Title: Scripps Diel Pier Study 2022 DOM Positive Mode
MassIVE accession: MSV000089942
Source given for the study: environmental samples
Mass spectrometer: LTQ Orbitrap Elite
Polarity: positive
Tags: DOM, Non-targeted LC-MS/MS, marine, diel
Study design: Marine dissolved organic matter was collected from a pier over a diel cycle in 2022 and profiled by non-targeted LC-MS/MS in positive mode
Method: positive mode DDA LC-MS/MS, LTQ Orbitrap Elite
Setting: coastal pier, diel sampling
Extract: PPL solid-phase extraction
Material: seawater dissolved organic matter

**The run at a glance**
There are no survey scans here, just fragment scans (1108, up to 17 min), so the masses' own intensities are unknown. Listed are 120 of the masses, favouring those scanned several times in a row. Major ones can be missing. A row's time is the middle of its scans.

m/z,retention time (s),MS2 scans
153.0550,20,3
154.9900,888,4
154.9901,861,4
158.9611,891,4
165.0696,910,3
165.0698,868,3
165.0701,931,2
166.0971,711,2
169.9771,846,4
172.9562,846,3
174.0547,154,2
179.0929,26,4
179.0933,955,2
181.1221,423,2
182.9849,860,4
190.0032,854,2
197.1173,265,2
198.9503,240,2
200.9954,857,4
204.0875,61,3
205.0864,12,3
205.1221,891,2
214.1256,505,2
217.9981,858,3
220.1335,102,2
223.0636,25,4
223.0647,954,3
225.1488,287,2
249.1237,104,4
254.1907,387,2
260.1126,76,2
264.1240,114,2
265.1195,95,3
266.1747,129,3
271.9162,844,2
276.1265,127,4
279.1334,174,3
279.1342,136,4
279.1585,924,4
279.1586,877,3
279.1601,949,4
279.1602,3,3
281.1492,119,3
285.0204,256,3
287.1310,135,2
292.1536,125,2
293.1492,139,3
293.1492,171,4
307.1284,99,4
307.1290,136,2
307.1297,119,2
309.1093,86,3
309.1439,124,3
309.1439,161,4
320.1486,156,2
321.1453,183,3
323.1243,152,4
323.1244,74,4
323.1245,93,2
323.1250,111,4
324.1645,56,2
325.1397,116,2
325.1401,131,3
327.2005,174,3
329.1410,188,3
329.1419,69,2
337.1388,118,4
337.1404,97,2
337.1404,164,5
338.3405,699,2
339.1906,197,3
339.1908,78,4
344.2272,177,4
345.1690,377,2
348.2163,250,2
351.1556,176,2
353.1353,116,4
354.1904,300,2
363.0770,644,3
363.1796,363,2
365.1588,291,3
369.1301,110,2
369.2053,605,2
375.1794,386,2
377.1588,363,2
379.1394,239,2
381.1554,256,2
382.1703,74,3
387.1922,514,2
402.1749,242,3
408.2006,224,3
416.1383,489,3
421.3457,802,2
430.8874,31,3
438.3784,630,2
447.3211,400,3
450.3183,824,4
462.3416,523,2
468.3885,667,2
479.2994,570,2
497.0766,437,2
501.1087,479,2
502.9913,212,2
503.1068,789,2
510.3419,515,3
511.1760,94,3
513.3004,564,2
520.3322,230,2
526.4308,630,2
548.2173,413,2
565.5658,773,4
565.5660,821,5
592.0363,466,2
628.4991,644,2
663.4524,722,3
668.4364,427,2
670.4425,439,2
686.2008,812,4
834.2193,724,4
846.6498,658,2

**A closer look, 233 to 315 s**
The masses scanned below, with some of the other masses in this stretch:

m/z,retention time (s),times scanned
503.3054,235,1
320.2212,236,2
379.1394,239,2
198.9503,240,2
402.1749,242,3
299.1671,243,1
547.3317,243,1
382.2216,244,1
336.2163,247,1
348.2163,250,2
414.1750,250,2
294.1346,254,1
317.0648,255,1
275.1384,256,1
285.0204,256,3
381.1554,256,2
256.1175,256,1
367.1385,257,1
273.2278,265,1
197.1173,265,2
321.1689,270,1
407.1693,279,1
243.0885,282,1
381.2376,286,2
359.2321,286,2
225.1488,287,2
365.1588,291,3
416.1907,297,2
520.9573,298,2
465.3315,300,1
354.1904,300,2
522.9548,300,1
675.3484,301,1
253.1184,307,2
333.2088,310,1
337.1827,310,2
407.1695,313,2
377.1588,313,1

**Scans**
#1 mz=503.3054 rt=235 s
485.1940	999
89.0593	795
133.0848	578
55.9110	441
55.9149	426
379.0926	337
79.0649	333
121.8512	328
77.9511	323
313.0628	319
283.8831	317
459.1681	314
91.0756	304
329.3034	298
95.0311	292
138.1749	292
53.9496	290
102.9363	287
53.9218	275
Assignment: Tentative composition C22H47O12+.

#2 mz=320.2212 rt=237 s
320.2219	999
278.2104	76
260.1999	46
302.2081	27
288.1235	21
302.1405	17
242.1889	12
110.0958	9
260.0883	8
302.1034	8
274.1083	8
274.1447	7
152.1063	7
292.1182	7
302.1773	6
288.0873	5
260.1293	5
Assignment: Likely formula C19H29NO3 ([M+H]+, ion C19H30NO3+). This scan alone may not settle the call. Confidence 0.73.
Peak assignments:
110.0958 C7H12N+
152.1063 C9H14NO+
242.1889 C17H24N+ loss of C2H6O3
260.1999 C17H26NO+ loss of C2H4O2
278.2104 C17H28NO2+ loss of C2H2O
320.2219 C19H30NO3+ (precursor)

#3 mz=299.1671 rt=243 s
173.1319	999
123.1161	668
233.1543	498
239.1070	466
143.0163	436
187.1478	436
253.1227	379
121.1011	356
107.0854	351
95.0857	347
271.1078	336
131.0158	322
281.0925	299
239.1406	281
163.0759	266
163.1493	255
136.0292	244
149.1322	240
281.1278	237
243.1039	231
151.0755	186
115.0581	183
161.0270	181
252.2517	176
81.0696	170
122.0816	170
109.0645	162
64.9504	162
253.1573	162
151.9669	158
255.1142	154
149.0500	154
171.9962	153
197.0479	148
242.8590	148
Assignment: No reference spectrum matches. No confident formula. Precursor loses C4H8 to 243.1039. By mass alone: 149.1322 C11H17+, 123.1161 C9H15+, 121.1011 C9H13+, 109.0645 C7H9O+, 107.0854 C8H11+, 95.0857 C7H11+, 81.0696 C6H9+.

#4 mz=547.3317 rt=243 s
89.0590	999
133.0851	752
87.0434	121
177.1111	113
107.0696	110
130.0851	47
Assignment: [M+H]+ of C24H50O13, probably dodecaethylene glycol, OCCOCCOCCOCCOCCOCCOCCOCCOCCOCCOCCOCCO. Confidence 0.84.
Possible structures for C24H50O13 [M+H]+ (probability):
dodecaethylene glycol, OCCOCCOCCOCCOCCOCCOCCOCCOCCOCCOCCOCCO: 84%
something else: 16%
Peak assignments:
87.0434 C4H7O2+
89.0590 C4H9O2+ (*CCOCCO)
107.0696 C4H11O3+ (*OCCOCCO)
133.0851 C6H13O3+ (*CCOCCOCCO)
177.1111 C8H17O4+ (*CCOCCOCCOCCO)

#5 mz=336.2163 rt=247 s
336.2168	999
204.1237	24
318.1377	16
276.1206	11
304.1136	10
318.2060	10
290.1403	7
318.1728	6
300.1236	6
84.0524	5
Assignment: Tentative composition C19H30NO4+. This ion alone may not settle the call.

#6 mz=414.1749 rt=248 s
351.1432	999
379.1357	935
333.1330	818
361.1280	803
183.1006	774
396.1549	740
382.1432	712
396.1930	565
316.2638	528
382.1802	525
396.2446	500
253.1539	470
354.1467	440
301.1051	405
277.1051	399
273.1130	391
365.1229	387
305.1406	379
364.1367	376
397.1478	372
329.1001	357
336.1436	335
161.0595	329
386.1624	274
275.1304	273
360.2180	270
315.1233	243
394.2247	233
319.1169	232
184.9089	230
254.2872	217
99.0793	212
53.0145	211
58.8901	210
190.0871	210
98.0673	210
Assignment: Tentative composition C19H28NO9+.

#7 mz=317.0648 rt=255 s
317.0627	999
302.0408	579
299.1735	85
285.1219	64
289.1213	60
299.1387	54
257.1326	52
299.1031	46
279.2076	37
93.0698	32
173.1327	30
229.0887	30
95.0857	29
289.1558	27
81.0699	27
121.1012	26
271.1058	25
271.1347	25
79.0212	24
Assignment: Tentative composition C16H13O7+. Confidence 0.87.
Peak assignments:
302.0408 C15H10O7+•
317.0627 C16H13O7+ (precursor)

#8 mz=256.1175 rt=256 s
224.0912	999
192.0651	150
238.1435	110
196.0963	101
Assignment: Likely calcium adduct ion: CaC9H23NO3Na+. Confidence 0.58.

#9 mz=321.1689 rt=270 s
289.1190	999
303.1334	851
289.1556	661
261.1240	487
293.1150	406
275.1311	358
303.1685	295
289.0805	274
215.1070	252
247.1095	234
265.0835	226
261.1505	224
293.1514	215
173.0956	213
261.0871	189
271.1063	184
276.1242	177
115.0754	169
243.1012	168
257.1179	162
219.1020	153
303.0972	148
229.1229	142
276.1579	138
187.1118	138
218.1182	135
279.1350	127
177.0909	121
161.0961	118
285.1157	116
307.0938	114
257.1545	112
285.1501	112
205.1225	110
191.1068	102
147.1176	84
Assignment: Tentative composition C18H25O5+.

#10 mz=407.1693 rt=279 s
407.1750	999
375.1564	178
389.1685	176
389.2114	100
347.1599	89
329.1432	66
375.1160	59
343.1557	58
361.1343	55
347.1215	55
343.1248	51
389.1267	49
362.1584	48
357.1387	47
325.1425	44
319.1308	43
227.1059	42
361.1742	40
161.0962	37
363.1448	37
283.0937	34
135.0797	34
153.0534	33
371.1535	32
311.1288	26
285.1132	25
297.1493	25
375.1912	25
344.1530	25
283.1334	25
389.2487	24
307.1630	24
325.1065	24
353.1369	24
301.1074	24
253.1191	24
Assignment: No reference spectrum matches. No confident formula. Precursor loses 3 H2O to 353.1369, C6H12O6 to 227.1059. By mass alone: 135.0797 C9H11O+.

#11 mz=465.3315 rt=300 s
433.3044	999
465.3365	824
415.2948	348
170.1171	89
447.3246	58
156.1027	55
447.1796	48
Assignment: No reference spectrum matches. Candidate ion formulas, none certain: C26H45N2O5+, score 0.93. The first would be C26H44N2O5 as [M+H]+. Under C26H45N2O5+: peaks explained: 433.3044 C25H41N2O4+, 415.2948 C25H39N2O3+, 170.1171 C9H16NO2+. Precursor loses CH4O to 433.3044.

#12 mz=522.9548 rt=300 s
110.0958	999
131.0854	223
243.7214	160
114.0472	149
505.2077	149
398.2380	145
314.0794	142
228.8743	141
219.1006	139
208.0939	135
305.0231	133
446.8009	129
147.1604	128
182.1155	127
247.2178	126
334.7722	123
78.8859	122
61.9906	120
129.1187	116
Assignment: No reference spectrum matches. No confident formula. By mass alone: 131.0854 C10H11+, 110.0958 C7H12N+.

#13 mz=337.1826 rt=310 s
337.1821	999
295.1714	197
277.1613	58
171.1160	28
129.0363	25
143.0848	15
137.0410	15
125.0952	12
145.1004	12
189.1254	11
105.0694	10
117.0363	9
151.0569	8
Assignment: Tentative composition C19H29O3S+. Confidence 0.82.
Peak assignments:
105.0694 C8H9+
117.0363 C5H9OS+
125.0952 C8H13O+
129.0363 C6H9OS+
137.0410 C8H9S+
143.0848 C11H11+
145.1004 C11H13+
151.0569 C9H11S+
171.1160 C13H15+
277.1613 C17H25OS+ loss of C2H4O2
295.1714 C17H27O2S+ loss of C2H2O
337.1821 C19H29O3S+ (precursor)

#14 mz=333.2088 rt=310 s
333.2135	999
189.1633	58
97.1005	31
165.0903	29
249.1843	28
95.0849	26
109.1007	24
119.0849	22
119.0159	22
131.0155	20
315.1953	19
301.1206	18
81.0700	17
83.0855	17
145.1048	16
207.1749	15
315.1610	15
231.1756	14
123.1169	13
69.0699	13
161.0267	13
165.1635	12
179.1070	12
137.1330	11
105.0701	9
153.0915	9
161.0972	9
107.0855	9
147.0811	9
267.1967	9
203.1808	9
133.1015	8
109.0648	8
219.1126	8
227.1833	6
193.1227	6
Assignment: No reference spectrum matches. Candidate ion formulas, none certain: C17H33O4S+, score 0.39. By mass alone: 165.1635 C12H21+, 119.0849 C9H11+, 109.1007 C8H13+, 109.0648 C7H9O+, 107.0855 C8H11+, 97.1005 C7H13+, 95.0849 C7H11+, 83.0855 C6H11+, 81.0700 C6H9+, 69.0699 C5H9+.

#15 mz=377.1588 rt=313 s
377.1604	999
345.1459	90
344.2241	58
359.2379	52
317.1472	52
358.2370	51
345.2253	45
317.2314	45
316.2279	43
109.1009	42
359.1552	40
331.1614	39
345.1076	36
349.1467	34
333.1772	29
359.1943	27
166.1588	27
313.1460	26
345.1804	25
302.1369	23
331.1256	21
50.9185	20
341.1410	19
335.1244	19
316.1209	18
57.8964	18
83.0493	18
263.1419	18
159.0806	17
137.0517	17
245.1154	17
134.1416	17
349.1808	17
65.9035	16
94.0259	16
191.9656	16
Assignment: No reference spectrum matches. No confident formula. Precursor loses C5H8O4 to 245.1154. By mass alone: 166.1588 C11H20N+, 109.1009 C8H13+, 83.0493 C5H7O+.

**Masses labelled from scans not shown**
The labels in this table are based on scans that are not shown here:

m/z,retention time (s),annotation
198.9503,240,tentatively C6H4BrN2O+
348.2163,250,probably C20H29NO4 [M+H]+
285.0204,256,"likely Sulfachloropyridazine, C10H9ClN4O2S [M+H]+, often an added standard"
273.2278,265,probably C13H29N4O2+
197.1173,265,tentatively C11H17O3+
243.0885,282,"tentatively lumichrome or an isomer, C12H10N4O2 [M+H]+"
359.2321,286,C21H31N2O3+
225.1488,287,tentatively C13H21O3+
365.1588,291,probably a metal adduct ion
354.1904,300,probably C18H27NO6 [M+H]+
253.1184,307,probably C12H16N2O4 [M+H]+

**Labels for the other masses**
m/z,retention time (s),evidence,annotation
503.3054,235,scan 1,tentatively C22H47O12+
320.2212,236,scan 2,probably C19H29NO3 [M+H]+
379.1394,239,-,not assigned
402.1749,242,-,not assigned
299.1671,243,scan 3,not assigned
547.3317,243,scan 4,"likely dodecaethylene glycol, C24H50O13 [M+H]+, usually a lab contaminant"
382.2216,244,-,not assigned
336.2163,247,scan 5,tentatively C19H30NO4+
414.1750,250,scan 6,tentatively C19H28NO9+
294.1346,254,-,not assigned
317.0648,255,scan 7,tentatively C16H13O7+
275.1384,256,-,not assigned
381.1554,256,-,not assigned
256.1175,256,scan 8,probably a calcium adduct ion
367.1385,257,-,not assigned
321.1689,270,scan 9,tentatively C18H25O5+
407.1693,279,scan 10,not assigned
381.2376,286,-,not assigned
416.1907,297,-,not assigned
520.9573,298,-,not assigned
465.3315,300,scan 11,not assigned
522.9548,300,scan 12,not assigned
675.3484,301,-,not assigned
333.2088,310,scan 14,not assigned
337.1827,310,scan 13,tentatively C19H29O3S+
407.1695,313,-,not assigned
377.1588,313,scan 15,not assigned